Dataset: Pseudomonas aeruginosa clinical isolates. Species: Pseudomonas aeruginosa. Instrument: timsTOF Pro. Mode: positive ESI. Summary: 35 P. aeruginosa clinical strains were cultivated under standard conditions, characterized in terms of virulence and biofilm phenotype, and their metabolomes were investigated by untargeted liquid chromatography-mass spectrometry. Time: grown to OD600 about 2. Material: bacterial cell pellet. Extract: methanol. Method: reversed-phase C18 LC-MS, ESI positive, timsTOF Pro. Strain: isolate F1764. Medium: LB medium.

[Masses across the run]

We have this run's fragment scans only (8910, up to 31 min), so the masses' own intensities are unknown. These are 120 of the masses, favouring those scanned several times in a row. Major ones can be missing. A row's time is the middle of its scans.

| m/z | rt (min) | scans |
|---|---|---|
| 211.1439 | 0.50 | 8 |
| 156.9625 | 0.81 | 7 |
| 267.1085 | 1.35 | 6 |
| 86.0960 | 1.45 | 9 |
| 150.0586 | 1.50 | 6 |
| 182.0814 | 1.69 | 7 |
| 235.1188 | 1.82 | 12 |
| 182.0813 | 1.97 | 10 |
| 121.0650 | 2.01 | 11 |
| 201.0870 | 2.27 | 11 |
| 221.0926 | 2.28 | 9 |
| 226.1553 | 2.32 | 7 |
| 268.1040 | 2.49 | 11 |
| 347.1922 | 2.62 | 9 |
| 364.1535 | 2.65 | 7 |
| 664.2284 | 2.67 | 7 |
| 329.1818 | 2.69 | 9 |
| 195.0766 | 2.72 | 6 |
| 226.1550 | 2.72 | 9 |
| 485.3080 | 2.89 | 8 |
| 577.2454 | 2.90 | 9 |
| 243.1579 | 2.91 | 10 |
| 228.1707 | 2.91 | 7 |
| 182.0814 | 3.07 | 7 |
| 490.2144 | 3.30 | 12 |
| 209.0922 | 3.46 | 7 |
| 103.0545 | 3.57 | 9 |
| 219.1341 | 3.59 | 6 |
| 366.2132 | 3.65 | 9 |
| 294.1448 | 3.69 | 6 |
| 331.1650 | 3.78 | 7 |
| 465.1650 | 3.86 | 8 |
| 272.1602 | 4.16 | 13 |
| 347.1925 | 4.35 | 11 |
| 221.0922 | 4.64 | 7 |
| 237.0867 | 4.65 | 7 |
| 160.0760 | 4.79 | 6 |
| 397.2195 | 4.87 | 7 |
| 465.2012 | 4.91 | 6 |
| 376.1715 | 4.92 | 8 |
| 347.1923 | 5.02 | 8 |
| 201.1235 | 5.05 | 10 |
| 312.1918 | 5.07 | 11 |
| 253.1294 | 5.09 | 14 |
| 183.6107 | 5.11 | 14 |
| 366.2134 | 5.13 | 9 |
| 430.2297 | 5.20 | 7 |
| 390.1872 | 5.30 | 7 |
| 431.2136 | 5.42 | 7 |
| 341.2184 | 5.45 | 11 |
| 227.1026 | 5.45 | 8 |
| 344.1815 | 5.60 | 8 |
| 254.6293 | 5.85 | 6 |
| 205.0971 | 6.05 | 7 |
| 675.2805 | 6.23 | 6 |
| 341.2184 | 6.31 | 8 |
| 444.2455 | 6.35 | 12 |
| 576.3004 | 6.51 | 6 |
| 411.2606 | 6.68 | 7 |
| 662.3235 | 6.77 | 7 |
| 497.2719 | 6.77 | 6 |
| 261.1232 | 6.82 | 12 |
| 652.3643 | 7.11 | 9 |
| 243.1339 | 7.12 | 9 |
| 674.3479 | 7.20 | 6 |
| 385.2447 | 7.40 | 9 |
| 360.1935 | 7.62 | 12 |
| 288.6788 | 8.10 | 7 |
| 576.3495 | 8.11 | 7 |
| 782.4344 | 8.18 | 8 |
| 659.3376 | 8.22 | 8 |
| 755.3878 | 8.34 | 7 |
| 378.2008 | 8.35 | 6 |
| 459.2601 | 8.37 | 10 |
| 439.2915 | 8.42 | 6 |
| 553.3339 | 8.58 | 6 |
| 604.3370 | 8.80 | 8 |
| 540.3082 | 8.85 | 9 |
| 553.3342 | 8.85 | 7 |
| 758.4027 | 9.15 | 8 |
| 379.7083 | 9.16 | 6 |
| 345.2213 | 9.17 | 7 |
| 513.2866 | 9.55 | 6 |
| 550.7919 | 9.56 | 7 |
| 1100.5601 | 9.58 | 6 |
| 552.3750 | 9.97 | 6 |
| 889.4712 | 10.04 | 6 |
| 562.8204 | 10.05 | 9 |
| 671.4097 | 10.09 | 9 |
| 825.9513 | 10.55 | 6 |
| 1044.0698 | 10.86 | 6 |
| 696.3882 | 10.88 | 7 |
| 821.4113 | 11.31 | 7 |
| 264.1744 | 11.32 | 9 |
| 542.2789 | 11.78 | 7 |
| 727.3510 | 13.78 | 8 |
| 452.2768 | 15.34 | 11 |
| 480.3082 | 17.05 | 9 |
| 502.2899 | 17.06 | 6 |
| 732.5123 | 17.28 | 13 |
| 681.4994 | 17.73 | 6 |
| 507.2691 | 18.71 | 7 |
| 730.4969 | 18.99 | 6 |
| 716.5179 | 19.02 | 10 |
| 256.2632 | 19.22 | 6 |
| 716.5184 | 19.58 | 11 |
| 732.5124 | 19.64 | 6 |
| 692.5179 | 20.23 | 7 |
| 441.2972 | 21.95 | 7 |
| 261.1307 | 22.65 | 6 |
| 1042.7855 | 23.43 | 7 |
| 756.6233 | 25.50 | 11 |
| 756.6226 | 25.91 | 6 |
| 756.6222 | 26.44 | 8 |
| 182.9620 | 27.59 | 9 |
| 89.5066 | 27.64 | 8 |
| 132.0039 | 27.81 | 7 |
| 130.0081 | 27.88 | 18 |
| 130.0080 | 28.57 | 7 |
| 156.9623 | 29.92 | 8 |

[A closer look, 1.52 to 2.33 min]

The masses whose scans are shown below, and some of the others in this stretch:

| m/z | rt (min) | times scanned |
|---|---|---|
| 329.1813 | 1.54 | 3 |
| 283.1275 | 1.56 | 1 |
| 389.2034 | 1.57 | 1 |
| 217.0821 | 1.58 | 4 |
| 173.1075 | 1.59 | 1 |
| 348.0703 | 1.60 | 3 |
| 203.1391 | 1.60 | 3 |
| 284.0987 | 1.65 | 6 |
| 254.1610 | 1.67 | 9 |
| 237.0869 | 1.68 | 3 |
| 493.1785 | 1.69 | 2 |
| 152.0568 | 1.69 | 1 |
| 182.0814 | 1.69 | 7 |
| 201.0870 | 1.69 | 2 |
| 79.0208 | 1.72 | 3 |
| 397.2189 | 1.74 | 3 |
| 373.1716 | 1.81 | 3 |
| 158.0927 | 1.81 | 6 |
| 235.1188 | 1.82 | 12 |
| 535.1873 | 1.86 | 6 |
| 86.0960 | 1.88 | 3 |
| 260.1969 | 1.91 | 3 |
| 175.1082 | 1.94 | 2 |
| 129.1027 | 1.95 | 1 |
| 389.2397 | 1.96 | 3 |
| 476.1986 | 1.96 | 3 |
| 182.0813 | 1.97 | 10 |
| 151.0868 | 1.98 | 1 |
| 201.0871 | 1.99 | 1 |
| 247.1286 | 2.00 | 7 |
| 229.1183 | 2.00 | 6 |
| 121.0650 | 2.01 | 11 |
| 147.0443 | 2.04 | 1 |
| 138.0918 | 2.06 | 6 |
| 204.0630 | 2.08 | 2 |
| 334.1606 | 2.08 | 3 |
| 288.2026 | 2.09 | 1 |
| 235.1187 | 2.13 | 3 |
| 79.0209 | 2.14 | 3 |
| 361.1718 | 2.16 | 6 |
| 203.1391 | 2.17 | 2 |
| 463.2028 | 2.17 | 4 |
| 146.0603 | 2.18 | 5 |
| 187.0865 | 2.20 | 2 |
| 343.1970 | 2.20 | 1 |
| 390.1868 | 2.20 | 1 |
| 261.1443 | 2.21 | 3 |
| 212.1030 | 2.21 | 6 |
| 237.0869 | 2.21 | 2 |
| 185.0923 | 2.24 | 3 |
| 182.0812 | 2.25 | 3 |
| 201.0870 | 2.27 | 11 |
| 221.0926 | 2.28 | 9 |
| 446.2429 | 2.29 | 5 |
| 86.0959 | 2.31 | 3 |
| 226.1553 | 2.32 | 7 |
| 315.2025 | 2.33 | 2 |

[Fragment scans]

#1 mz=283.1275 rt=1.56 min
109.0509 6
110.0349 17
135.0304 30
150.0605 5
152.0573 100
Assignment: Tentatively Leu-Glu, CC(C)CC(N)C(=O)NC(CCC(=O)O)C(=O)O or a related isomer (C11H20N2O5, [M+Na]+). Another ion of the same compound would help confirm this. Estimated probability 0.59.
Peak formulas, by exact mass:
  152.0573 = C7H8N2O2+•

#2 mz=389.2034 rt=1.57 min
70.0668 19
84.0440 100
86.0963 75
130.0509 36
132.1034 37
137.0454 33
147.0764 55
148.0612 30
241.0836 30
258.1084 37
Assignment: Tentative composition C16H29N4O7+. Estimated probability 0.60.
Peak formulas, by exact mass:
  258.1084 = C10H16N3O5+ (C6H13NO2 lost)
  241.0836 = C13H11N3O2+•
  148.0612 = C5H10NO4+
  147.0764 = C5H11N2O3+
  130.0509 = C5H8NO3+
  86.0963 = C5H12N+
  84.0440 = C4H6NO+
Structure candidates for C16H28N4O7 [M+H]+, most likely first:
  Glu-Gln-Leu, CC(C)CC(NC(=O)C(CCC(N)=O)NC(=O)C(N)CCC(=O)O)C(=O)O, p=5%
  Ile-Glu-Gln, CCC(C)C(N)C(=O)NC(CCC(=O)O)C(=O)NC(CCC(N)=O)C(=O)O, p=4%
  Glu-Gln-Ile, CCC(C)C(NC(=O)C(CCC(N)=O)NC(=O)C(N)CCC(=O)O)C(=O)O, p=4%
  Ile-Gln-Glu, CCC(C)C(N)C(=O)NC(CCC(N)=O)C(=O)NC(CCC(=O)O)C(=O)O, p=3%
  none of these, p=84%

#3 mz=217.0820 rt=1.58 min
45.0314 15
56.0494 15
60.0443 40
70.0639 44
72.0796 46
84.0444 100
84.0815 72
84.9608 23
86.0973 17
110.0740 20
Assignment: Tentative composition C8H13N2O5+. Estimated probability 0.71.
Peak formulas, by exact mass:
  86.0973 = C5H12N+ (C3HNO5 lost)
  84.0815 = C5H10N+ (C3H3NO5 lost)
  84.0444 = C4H6NO+ (C4H7NO4 lost)
  60.0443 = C2H6NO+ (C6H7NO4 lost)
  56.0494 = C3H6N+ (C5H7NO5 lost)

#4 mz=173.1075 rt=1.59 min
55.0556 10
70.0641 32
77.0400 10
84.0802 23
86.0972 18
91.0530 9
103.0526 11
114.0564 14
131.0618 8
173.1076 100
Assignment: Mass differences fit C3H6 to 131.0618.

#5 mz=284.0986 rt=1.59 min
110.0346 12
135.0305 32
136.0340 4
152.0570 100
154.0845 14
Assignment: Ion C10H14N5O5+, likely [M+H]+ of C10H13N5O5; structure open. Estimated probability 0.94. Likely class: Purine nucleosides.
Peak formulas, by exact mass:
  154.0845 = C6H10N4O+•
  152.0570 = C5H6N5O+ (C5H8O4 lost)
  135.0305 = C5H3N4O+ (C5H11NO4 lost)
  110.0346 = C4H4N3O+ (C6H10N2O4 lost)
Structure candidates for C10H13N5O5 [M+H]+, most likely first:
  Guanosine, Nc1nc2c(ncn2C2OC(CO)C(O)C2O)c(=O)[nH]1, p=20%
  none of these, p=80%

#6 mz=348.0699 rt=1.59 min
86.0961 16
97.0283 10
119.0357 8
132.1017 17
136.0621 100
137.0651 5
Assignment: Likely adenosine 5'-monophosphate, Nc1ncnc2c1ncn2C1OC(COP(=O)(O)O)C(O)C1O or a close isomer (C10H14N5O7P, [M+H]+). Estimated probability 0.86.
Peak formulas, by exact mass:
  136.0621 = C5H6N5+
  119.0357 = C5H3N4+
  97.0283 = C5H5O2+
  86.0961 = C5H12N+
Structure candidates for C10H14N5O7P [M+H]+, most likely first:
  adenosine 5'-monophosphate, Nc1ncnc2c1ncn2C1OC(COP(=O)(O)O)C(O)C1O, p=27%
  2'-Adenylic acid, Nc1ncnc2c1ncn2C1OC(CO)C(O)C1OP(=O)(O)O, p=10%
  3'-AMP, Nc1ncnc2c1ncn2C1OC(CO)C(OP(=O)(O)O)C1O, p=4%
  Alpha-adenosine monophosphate, Nc1ncnc2ncn(C3OC(COP(=O)(O)O)C(O)C3O)c12, p=3%
  none of these, p=56%

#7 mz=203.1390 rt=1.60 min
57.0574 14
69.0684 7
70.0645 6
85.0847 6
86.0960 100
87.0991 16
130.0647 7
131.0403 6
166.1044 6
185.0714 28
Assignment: Ion C9H19N2O3+, likely [M+H]+ of C9H18N2O3; structure open. Estimated probability 0.80.
Peak formulas, by exact mass:
  86.0960 = C5H12N+ (C4H7NO3 lost)
  70.0645 = C4H8N+ (C5H11NO3 lost)
Structure candidates for C9H18N2O3 [M+H]+, most likely first:
  Leu-ala, CC(C)CC(N)C(=O)NC(C)C(=O)O, p=14%
  Ala-Ile, CCC(C)C(NC(=O)C(C)N)C(=O)O, p=6%
  H-ile-ala-oh, CCC(C)C(N)C(=O)NC(C)C(=O)O, p=3%
  none of these, p=77%

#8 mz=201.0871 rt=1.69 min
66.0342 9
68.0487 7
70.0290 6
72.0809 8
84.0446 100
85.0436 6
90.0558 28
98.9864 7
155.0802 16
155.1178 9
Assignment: Ion C8H13N2O4+, likely [M+H]+ of C8H12N2O4; structure open. This scan alone may not settle the call. Estimated probability 0.80.
Peak formulas, by exact mass:
  90.0558 = C3H8NO2+ (C5H5NO2 lost)
  84.0446 = C4H6NO+ (C4H7NO3 lost)
  72.0809 = C4H10N+ (C4H3NO4 lost)
  70.0290 = C3H4NO+ (C5H9NO3 lost)
  68.0487 = C4H6N+ (C4H7NO4 lost)
  66.0342 = C4H4N+ (C4H9NO4 lost)
Structure candidates for C8H12N2O4 [M+H]+, most likely first:
  3-[(2S,5S)-5-methyl-3,6-dioxopiperazin-2-yl]propanoic acid, CC1NC(=O)C(CCC(=O)O)NC1=O, p=10%
  none of these, p=90%

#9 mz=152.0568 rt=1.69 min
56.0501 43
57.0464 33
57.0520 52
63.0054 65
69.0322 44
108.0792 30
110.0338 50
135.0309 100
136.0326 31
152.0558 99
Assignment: Ion formula C5H6N5O+; adduct and structure open.

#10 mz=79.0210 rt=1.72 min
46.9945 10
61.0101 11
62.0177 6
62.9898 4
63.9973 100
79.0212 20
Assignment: [M+H]+ of C2H6OS, probably Dimethyl sulfoxide, C[S+](C)[O-]. Estimated probability 0.78.
Peak formulas, by exact mass:
  79.0212 = precursor
  62.9898 = CH3OS+ (CH4 lost)
  61.0101 = C2H5S+ (H2O lost)
  46.9945 = CH3S+ (CH4O lost)
Structure candidates for C2H6OS [M+H]+, most likely first:
  Dimethyl sulfoxide, C[S+](C)[O-], p=78%
  none of these, p=22%

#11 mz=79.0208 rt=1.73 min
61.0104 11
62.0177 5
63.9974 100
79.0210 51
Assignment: [M+H]+ of C2H6OS, probably Dimethyl sulfoxide, C[S+](C)[O-]. Estimated probability 0.78.
Peak formulas, by exact mass:
  79.0210 = precursor
  61.0104 = C2H5S+ (H2O lost)
Structure candidates for C2H6OS [M+H]+, most likely first:
  Dimethyl sulfoxide, C[S+](C)[O-], p=78%
  none of these, p=22%

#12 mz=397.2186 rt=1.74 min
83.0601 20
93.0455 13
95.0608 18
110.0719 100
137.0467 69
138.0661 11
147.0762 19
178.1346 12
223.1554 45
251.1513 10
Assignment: Tentatively CCC(C)C(NC(=O)C(N)Cc1cnc[nH]1)C(=O)NC(CCC(N)=O)C(=O)O or a related isomer (C17H28N6O5, [M+H]+). Estimated probability 0.52. Likely class: Polypeptides.
Peak formulas, by exact mass:
  251.1513 = C12H19N4O2+ (C5H10N2O3 lost)
  178.1346 = C10H16N3+
  147.0762 = C5H11N2O3+
  138.0661 = C6H8N3O+
  137.0467 = C5H5N4O+
  110.0719 = C5H8N3+
  95.0608 = C5H7N2+
  93.0455 = C5H5N2+
  83.0601 = C4H7N2+
Structure candidates for C17H28N6O5 [M+H]+, most likely first:
  CCC(C)C(NC(=O)C(N)Cc1cnc[nH]1)C(=O)NC(CCC(N)=O)C(=O)O, p=17%
  CC(C)CC(NC(=O)C(N)Cc1cnc[nH]1)C(=O)NC(CCC(N)=O)C(=O)O, p=10%
  none of these, p=73%

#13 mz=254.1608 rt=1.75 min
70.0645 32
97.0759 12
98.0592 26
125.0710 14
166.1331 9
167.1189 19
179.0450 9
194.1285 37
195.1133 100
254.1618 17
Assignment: Tentatively Verpacamide A, NC(N)=NCCCC1NC(=O)C2CCCN2C1=O or a related isomer (C11H19N5O2, [M+H]+). Estimated probability 0.51. Likely class: Carboxylic acids and derivatives.
Peak formulas, by exact mass:
  254.1618 = precursor
  195.1133 = C10H15N2O2+ (CH5N3 lost)
  194.1285 = C10H16N3O+ (CH4N2O lost)
  167.1189 = C9H15N2O+ (C2H5N3O lost)
  166.1331 = C9H16N3+ (C2H4N2O2 lost)
  125.0710 = C6H9N2O+ (C5H11N3O lost)
  98.0592 = C5H8NO+ (C6H12N4O lost)
  97.0759 = C5H9N2+ (C6H11N3O2 lost)
  70.0645 = C4H8N+ (C7H12N4O2 lost)
Structure candidates for C11H19N5O2 [M+H]+, most likely first:
  Verpacamide A, NC(N)=NCCCC1NC(=O)C2CCCN2C1=O, p=38%
  none of these, p=62%

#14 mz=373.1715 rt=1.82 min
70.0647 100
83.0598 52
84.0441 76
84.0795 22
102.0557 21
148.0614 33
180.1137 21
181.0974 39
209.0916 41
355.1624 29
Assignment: Tentatively Gln-Pro-Glu, NC(=O)CCC(N)C(=O)N1CCCC1C(=O)NC(CCC(=O)O)C(=O)O or a related isomer (C15H24N4O7, [M+H]+). Estimated probability 0.51.
Peak formulas, by exact mass:
  355.1624 = C15H23N4O6+ (H2O lost)
  209.0916 = C10H13N2O3+ (C5H12N2O4 lost)
  181.0974 = C9H13N2O2+ (C6H12N2O5 lost)
  180.1137 = C9H14N3O+ (C6H11NO6 lost)
  148.0614 = C5H10NO4+
  102.0557 = C4H8NO2+
  84.0441 = C4H6NO+
  83.0598 = C4H7N2+
  70.0647 = C4H8N+
Structure candidates for C15H24N4O7 [M+H]+, most likely first:
  Gln-Pro-Glu, NC(=O)CCC(N)C(=O)N1CCCC1C(=O)NC(CCC(=O)O)C(=O)O, p=37%
  none of these, p=63%

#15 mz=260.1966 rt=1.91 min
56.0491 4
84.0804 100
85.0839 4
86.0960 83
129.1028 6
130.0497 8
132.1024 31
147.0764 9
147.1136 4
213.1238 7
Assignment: Ion C12H26N3O3+, likely [M+H]+ of C12H25N3O3; structure open. Estimated probability 0.96. Likely class: Carboxylic acids and derivatives.
Peak formulas, by exact mass:
  147.1136 = C6H15N2O2+ (C6H11NO lost)
  147.0764 = C5H11N2O3+ (C7H15N lost)
  132.1024 = C6H14NO2+ (C6H12N2O lost)
  130.0497 = C5H8NO3+ (C7H18N2 lost)
  129.1028 = C6H13N2O+ (C6H13NO2 lost)
  86.0960 = C5H12N+ (C7H14N2O3 lost)
  84.0804 = C5H10N+ (C7H16N2O3 lost)
  56.0491 = C3H6N+
Structure candidates for C12H25N3O3 [M+H]+, most likely first:
  Lysyl-Isoleucine, CCC(C)C(NC(=O)C(N)CCCCN)C(=O)O, p=9%
  isoleucyl-lysine, CCC(C)C(N)C(=O)NC(CCCCN)C(=O)O, p=5%
  H-Lys-Leu-OH, CC(C)CC(NC(=O)C(N)CCCCN)C(=O)O, p=5%
  6-amino-2-(2-aminohexanoylamino)hexanoic acid, CCCCC(N)C(=O)NC(CCCCN)C(=O)O, p=3%
  none of these, p=78%

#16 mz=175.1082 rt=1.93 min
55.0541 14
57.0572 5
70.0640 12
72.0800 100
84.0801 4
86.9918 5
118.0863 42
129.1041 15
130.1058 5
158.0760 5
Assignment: Likely Gly-Val, CC(C)C(NC(=O)CN)C(=O)O or a close isomer (C7H14N2O3, [M+H]+). This scan alone may not settle the call. Estimated probability 0.75.
Peak formulas, by exact mass:
  118.0863 = C5H12NO2+ (C2H3NO lost)
  84.0801 = C5H10N+ (C2H5NO3 lost)
  72.0800 = C4H10N+ (C3H5NO3 lost)
  55.0541 = C4H7+ (C3H8N2O3 lost)

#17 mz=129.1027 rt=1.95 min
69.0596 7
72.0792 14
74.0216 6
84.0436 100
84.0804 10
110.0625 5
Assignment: Ion C6H13N2O+, likely [M+H]+ of C6H12N2O; structure open. Estimated probability 0.85.
Peak formulas, by exact mass:
  84.0804 = C5H10N+ (CH3NO lost)
  84.0436 = C4H6NO+ (C2H7N lost)

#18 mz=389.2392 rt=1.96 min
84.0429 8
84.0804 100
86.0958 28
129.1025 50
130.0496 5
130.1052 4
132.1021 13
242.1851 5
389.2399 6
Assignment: Tentatively Lys-Ile-Glu, CCC(C)C(NC(=O)C(N)CCCCN)C(=O)NC(CCC(=O)O)C(=O)O or a related isomer (C17H32N4O6, [M+H]+). Estimated probability 0.51.
Peak formulas, by exact mass:
  389.2399 = precursor
  242.1851 = C12H24N3O2+ (C5H9NO4 lost)
  132.1021 = C6H14NO2+
  130.0496 = C5H8NO3+
  129.1025 = C6H13N2O+
  86.0958 = C5H12N+
  84.0804 = C5H10N+
Structure candidates for C17H32N4O6 [M+H]+, most likely first:
  Lys-Ile-Glu, CCC(C)C(NC(=O)C(N)CCCCN)C(=O)NC(CCC(=O)O)C(=O)O, p=29%
  Lys-Leu-Glu, CC(C)CC(NC(=O)C(N)CCCCN)C(=O)NC(CCC(=O)O)C(=O)O, p=9%
  none of these, p=62%

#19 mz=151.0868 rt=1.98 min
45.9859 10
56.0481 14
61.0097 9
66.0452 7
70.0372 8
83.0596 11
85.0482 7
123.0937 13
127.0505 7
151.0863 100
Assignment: Ion formula C8H11N2O+; adduct and structure open. This scan alone may not settle the call.

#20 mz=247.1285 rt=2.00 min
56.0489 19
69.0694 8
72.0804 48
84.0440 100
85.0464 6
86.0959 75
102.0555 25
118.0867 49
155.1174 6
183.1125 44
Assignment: Tentatively H-glu-val-oh, CC(C)C(NC(=O)C(N)CCC(=O)O)C(=O)O or a related isomer (C10H18N2O5, [M+H]+). Estimated probability 0.51.
Peak formulas, by exact mass:
  183.1125 = C9H15N2O2+ (CH2O2 + H2O lost)
  155.1174 = C8H15N2O+ (C2H4O4 lost)
  118.0867 = C5H12NO2+ (C5H7NO3 lost)
  102.0555 = C4H8NO2+ (C6H11NO3 lost)
  86.0959 = C5H12N+ (C5H7NO5 lost)
  84.0440 = C4H6NO+ (C6H13NO4 lost)
  72.0804 = C4H10N+ (C6H9NO5 lost)
  69.0694 = C5H9+ (C5H10N2O5 lost)
  56.0489 = C3H6N+ (C7H13NO5 lost)
Structure candidates for C10H18N2O5 [M+H]+, most likely first:
  H-glu-val-oh, CC(C)C(NC(=O)C(N)CCC(=O)O)C(=O)O, p=42%
  gamma-glutamylvaline, CC(C)C(NC(=O)CCC(N)C(=O)O)C(=O)O, p=5%
  none of these, p=53%

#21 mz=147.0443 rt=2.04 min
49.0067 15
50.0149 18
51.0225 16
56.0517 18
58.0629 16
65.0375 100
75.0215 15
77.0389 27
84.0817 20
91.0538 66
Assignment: Fragments with one fitting formula: 91.0538 C7H7+, 84.0817 C5H10N+, 77.0389 C6H5+, 51.0225 C4H3+.

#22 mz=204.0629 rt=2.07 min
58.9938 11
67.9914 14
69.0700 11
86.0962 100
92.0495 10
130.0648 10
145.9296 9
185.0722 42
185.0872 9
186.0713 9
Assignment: Fragments with one fitting formula: 92.0495 C6H6N+, 69.0700 C5H9+.

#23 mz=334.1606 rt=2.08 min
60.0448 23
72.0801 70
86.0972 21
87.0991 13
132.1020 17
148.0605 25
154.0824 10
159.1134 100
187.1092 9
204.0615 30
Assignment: Ion C13H24N3O7+, likely [M+H]+ of C13H23N3O7; structure open. Estimated probability 0.95. Likely class: Polypeptides.
Peak formulas, by exact mass:
  204.0615 = C6H10N3O5+ (C7H14O2 lost)
  159.1134 = C7H15N2O2+ (C6H9NO5 lost)
  154.0824 = C3H12N3O4+ (C10H12O3 lost)
  148.0605 = C5H10NO4+ (C8H14N2O3 lost)
  132.1020 = C6H14NO2+
  86.0972 = C5H12N+
  72.0801 = C4H10N+
  60.0448 = C2H6NO+
Structure candidates for C13H23N3O7 [M+H]+, most likely first:
  Ser-Val-Glu, CC(C)C(NC(=O)C(N)CO)C(=O)NC(CCC(=O)O)C(=O)O, p=53%
  none of these, p=47%

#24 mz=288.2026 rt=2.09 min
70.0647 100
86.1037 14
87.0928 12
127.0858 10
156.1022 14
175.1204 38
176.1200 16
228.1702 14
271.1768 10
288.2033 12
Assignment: Ion C12H26N5O3+, likely [M+H]+ of C12H25N5O3; structure open. Estimated probability 0.79. Likely class: Carboxylic acids and derivatives.
Peak formulas, by exact mass:
  288.2033 = precursor
  271.1768 = C12H23N4O3+ (NH3 lost)
  228.1702 = C11H22N3O2+ (CH4N2O lost)
  156.1022 = C8H14NO2+ (C4H12N4O lost)
  127.0858 = C6H11N2O+ (C6H15N3O2 lost)
  70.0647 = C4H8N+
Structure candidates for C12H25N5O3 [M+H]+, most likely first:
  CCC(C)C(NC(=O)C(N)CCCN=C(N)N)C(=O)O, p=14%
  Arginylleucine, CC(C)CC(NC(=O)C(N)CCCNC(=N)N)C(=O)O, p=4%
  none of these, p=82%

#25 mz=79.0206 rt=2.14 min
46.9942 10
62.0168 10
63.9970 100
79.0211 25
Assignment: [M+H]+ of C2H6OS, probably Dimethyl sulfoxide, C[S+](C)[O-]. Estimated probability 0.78.
Peak formulas, by exact mass:
  79.0211 = precursor
  46.9942 = CH3S+ (CH4O lost)
Structure candidates for C2H6OS [M+H]+, most likely first:
  Dimethyl sulfoxide, C[S+](C)[O-], p=78%
  none of these, p=22%

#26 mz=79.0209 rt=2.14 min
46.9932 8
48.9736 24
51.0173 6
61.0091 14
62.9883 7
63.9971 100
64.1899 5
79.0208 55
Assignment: [M+H]+ of C2H6OS, probably Dimethyl sulfoxide, C[S+](C)[O-]. Estimated probability 0.78.
Peak formulas, by exact mass:
  79.0208 = precursor
  48.9736 = HOS+ (C2H6 lost)
Structure candidates for C2H6OS [M+H]+, most likely first:
  Dimethyl sulfoxide, C[S+](C)[O-], p=78%
  none of these, p=22%

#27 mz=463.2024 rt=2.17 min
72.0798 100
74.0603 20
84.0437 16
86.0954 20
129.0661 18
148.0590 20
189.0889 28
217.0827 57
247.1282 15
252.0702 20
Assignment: Ion C18H31N4O10+, likely [M+H]+ of C18H30N4O10; structure open. This scan alone may not settle the call. Estimated probability 0.87.
Peak formulas, by exact mass:
  247.1282 = C10H19N2O5+
  217.0827 = C8H13N2O5+
  189.0889 = C10H11N3O+•
  129.0661 = C5H9N2O2+
  84.0437 = C4H6NO+
  74.0603 = C3H8NO+
  72.0798 = C4H10N+

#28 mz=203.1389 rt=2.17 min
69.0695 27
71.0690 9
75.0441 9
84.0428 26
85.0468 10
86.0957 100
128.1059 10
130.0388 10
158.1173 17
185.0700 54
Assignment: Ion C9H19N2O3+, likely [M+H]+ of C9H18N2O3; structure open. Estimated probability 0.70.
Peak formulas, by exact mass:
  158.1173 = C8H16NO2+ (CH3NO lost)
  86.0957 = C5H12N+ (C4H7NO3 lost)
  75.0441 = C3H7O2+ (C6H12N2O lost)
  69.0695 = C5H9+ (C4H10N2O3 lost)

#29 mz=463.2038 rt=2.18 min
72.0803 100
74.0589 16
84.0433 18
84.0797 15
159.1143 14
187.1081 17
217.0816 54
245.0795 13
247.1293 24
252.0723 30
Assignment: Ion C18H31N4O10+, likely [M+H]+ of C18H30N4O10; structure open. This scan alone may not settle the call. Estimated probability 0.87.
Peak formulas, by exact mass:
  252.0723 = C8H14NO8+
  247.1293 = C10H19N2O5+
  217.0816 = C8H13N2O5+
  187.1081 = C8H15N2O3+
  72.0803 = C4H10N+

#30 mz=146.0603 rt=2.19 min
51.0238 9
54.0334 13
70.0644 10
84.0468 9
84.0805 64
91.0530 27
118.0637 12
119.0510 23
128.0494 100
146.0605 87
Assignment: Ion formula C9H8NO+; adduct and structure open. This scan alone may not settle the call.

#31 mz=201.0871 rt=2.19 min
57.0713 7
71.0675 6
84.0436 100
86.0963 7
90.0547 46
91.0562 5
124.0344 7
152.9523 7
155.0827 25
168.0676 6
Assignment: Ion formula C8H13N2O4+; adduct and structure open. This scan alone may not settle the call. Estimated probability 0.97.
Peak formulas, by exact mass:
  90.0547 = C3H8NO2+ (C5H5NO2 lost)
  86.0963 = C5H12N+ (C3HNO4 lost)
  84.0436 = C4H6NO+ (C4H7NO3 lost)

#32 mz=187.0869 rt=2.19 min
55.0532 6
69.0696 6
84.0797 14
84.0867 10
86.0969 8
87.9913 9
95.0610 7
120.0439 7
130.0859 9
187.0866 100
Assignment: Tentative composition C11H11N2O+. This scan alone may not settle the call.

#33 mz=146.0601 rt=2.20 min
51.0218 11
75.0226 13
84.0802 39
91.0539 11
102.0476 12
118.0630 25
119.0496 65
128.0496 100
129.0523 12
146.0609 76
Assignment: Ion formula C9H8NO+; adduct and structure open. This scan alone may not settle the call. Estimated probability 0.98.
Peak formulas, by exact mass:
  146.0609 = precursor
  128.0496 = C9H6N+ (H2O lost)
  119.0496 = C8H7O+ (HCN lost)
  91.0539 = C7H7+ (C2HNO lost)

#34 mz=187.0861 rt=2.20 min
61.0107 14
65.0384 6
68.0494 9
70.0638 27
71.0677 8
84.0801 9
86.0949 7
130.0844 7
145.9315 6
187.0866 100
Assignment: Tentative composition C11H11N2O+. This scan alone may not settle the call.

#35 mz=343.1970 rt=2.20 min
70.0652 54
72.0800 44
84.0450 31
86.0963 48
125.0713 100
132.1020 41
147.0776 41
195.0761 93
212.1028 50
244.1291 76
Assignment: Tentatively Val-Pro-Gln, CC(C)C(N)C(=O)N1CCCC1C(=O)NC(CCC(N)=O)C(=O)O or a related isomer (C15H26N4O5, [M+H]+). Estimated probability 0.50.
Peak formulas, by exact mass:
  244.1291 = C10H18N3O4+ (C5H9NO lost)
  212.1028 = C9H14N3O3+ (C6H13NO2 lost)
  195.0761 = C9H11N2O3+ (C6H16N2O2 lost)
  132.1020 = C6H14NO2+
  125.0713 = C6H9N2O+
  86.0963 = C5H12N+
  84.0450 = C4H6NO+
  72.0800 = C4H10N+
  70.0652 = C4H8N+

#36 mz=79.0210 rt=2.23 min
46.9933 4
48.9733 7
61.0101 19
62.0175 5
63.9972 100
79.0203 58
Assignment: [M+H]+ of C2H6OS, probably Dimethyl sulfoxide, C[S+](C)[O-]. Estimated probability 0.78.
Peak formulas, by exact mass:
  79.0203 = precursor
  61.0101 = C2H5S+ (H2O lost)
  48.9733 = HOS+ (C2H6 lost)
Structure candidates for C2H6OS [M+H]+, most likely first:
  Dimethyl sulfoxide, C[S+](C)[O-], p=78%
  none of these, p=22%

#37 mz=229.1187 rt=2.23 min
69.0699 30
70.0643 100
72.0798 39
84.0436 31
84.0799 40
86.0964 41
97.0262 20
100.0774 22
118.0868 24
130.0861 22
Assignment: Tentative composition C10H17N2O4+. Estimated probability 0.75.
Peak formulas, by exact mass:
  130.0861 = C6H12NO2+ (C4H5NO2 lost)
  118.0868 = C5H12NO2+ (C5H5NO2 lost)
  86.0964 = C5H12N+ (C5H5NO4 lost)
  84.0799 = C5H10N+ (C5H7NO4 lost)
  84.0436 = C4H6NO+ (C6H11NO3 lost)
  70.0643 = C4H8N+ (C6H9NO4 lost)
  69.0699 = C5H9+ (C5H8N2O4 lost)

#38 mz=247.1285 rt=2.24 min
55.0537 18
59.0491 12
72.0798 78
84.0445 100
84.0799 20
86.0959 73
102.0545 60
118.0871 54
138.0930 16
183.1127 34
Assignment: Tentatively H-glu-val-oh, CC(C)C(NC(=O)C(N)CCC(=O)O)C(=O)O or a related isomer (C10H18N2O5, [M+H]+). Estimated probability 0.50.
Peak formulas, by exact mass:
  183.1127 = C9H15N2O2+ (CH2O2 + H2O lost)
  118.0871 = C5H12NO2+ (C5H7NO3 lost)
  102.0545 = C4H8NO2+ (C6H11NO3 lost)
  86.0959 = C5H12N+ (C5H7NO5 lost)
  84.0799 = C5H10N+ (C5H9NO5 lost)
  84.0445 = C4H6NO+ (C6H13NO4 lost)
  72.0798 = C4H10N+ (C6H9NO5 lost)
  59.0491 = C3H7O+ (C7H12N2O4 lost)
  55.0537 = C4H7+ (C6H12N2O5 lost)
Structure candidates for C10H18N2O5 [M+H]+, most likely first:
  H-glu-val-oh, CC(C)C(NC(=O)C(N)CCC(=O)O)C(=O)O, p=42%
  gamma-glutamylvaline, CC(C)C(NC(=O)CCC(N)C(=O)O)C(=O)O, p=5%
  none of these, p=53%

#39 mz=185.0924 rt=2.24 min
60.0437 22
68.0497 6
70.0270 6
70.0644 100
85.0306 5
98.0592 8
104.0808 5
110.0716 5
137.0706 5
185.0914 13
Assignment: Ion C8H13N2O3+, likely [M+H]+ of C8H12N2O3; structure open. Estimated probability 0.81. Likely class: Carboxylic acids and derivatives. This scan alone may not settle the call.
Peak formulas, by exact mass:
  185.0914 = precursor
  137.0706 = C7H9N2O+ (CH4O2 lost)
  98.0592 = C5H8NO+ (C3H5NO2 lost)
  70.0644 = C4H8N+ (C4H5NO3 lost)
  68.0497 = C4H6N+ (C4H7NO3 lost)
  60.0437 = C2H6NO+ (C6H7NO2 lost)
Structure candidates for C8H12N2O3 [M+H]+, most likely first:
  O=C1NC(CO)C(=O)N2CCCC12, p=28%
  O=C1C(CO)NC(=O)N2CCCC12, p=7%
  none of these, p=65%

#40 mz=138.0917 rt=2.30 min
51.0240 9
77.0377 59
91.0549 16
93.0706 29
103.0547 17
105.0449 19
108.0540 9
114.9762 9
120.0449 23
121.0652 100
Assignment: Ion formula C8H12NO+; adduct and structure open. Estimated probability 0.94. Likely class: Benzene and substituted derivatives. This scan alone may not settle the call.
Peak formulas, by exact mass:
  121.0652 = C8H9O+ (NH3 lost)
  103.0547 = C8H7+ (H2O + NH3 lost)
  93.0706 = C7H9+ (CH3NO lost)
  91.0549 = C7H7+ (CH5NO lost)
  77.0377 = C6H5+ (C2H7NO lost)

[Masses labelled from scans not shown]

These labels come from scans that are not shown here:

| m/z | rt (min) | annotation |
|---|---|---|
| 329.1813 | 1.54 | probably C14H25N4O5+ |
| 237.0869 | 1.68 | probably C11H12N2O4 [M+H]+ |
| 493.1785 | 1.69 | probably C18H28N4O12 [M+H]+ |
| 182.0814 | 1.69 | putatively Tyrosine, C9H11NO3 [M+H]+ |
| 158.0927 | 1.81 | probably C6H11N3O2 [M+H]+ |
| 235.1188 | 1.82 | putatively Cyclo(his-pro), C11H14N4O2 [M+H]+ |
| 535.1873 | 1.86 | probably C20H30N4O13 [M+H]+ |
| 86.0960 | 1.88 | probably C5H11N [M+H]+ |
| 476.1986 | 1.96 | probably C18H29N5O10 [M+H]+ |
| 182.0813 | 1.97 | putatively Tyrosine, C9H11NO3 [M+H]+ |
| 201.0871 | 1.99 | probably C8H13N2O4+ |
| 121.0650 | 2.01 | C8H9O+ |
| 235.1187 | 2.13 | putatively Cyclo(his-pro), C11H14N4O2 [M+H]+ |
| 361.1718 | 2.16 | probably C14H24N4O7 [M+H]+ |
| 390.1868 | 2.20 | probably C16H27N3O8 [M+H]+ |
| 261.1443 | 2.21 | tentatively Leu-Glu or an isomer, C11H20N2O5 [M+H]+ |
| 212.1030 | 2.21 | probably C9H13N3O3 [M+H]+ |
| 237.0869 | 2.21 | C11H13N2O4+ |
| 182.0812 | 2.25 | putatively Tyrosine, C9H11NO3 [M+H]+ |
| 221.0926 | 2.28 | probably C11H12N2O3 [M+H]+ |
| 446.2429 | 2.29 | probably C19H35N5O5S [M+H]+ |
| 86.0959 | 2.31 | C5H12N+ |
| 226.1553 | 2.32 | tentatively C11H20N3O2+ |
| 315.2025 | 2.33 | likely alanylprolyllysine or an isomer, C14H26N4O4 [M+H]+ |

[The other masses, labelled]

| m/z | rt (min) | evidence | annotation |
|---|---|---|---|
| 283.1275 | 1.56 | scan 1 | tentatively Leu-Glu or an isomer, C11H20N2O5 [M+Na]+ |
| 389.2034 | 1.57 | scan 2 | tentatively C16H29N4O7+ |
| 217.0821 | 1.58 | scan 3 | tentatively C8H13N2O5+ |
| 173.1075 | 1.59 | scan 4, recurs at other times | not assigned (perhaps background, or a peak's tail) |
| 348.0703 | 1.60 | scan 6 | likely adenosine 5'-monophosphate or an isomer, C10H14N5O7P [M+H]+ |
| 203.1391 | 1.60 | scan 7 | probably C9H18N2O3 [M+H]+ |
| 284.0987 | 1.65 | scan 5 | probably C10H13N5O5 [M+H]+ |
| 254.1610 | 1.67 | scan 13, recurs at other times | tentatively Verpacamide A or an isomer, C11H19N5O2 [M+H]+ (perhaps background, or a peak's tail) |
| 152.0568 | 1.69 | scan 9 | probably C5H6N5O+ |
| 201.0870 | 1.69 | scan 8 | probably C8H12N2O4 [M+H]+ |
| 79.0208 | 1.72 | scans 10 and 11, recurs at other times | likely Dimethyl sulfoxide, C2H6OS [M+H]+, usually a lab contaminant (perhaps background, or a peak's tail) |
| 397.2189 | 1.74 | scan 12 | tentatively CCC(C)C(NC(=O)C(N)Cc1cnc[nH]1)C(=O)NC(CCC(N)=O)C(=O)O or an isomer, C17H28N6O5 [M+H]+ |
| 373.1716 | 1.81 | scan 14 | tentatively Gln-Pro-Glu or an isomer, C15H24N4O7 [M+H]+ |
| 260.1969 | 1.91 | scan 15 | probably C12H25N3O3 [M+H]+ |
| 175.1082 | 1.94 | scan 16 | likely Gly-Val or an isomer, C7H14N2O3 [M+H]+ |
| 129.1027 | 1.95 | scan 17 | probably C6H12N2O [M+H]+ |
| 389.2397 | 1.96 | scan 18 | tentatively Lys-Ile-Glu or an isomer, C17H32N4O6 [M+H]+ |
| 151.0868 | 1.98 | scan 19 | probably C8H11N2O+ |
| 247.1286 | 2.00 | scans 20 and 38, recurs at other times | tentatively H-glu-val-oh or an isomer, C10H18N2O5 [M+H]+ (perhaps background, or a peak's tail) |
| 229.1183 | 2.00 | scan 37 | tentatively C10H17N2O4+ |
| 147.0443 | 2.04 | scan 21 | not assigned |
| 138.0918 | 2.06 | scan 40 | probably C8H12NO+ |
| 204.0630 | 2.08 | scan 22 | not assigned |
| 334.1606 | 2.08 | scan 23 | probably C13H23N3O7 [M+H]+ |
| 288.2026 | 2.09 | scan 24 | probably C12H25N5O3 [M+H]+ |
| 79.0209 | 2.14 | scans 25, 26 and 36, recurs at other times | likely Dimethyl sulfoxide, C2H6OS [M+H]+, usually a lab contaminant (perhaps background, or a peak's tail) |
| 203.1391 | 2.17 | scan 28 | probably C9H18N2O3 [M+H]+ |
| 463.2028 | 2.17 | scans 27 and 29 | probably C18H30N4O10 [M+H]+ |
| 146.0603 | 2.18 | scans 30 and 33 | probably C9H8NO+ |
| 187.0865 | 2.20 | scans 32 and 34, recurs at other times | tentatively C11H11N2O+ (perhaps background, or a peak's tail) |
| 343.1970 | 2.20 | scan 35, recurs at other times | tentatively Val-Pro-Gln or an isomer, C15H26N4O5 [M+H]+ (perhaps background, or a peak's tail) |
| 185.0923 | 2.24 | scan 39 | probably C8H12N2O3 [M+H]+ |
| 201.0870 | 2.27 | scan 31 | probably C8H13N2O4+ |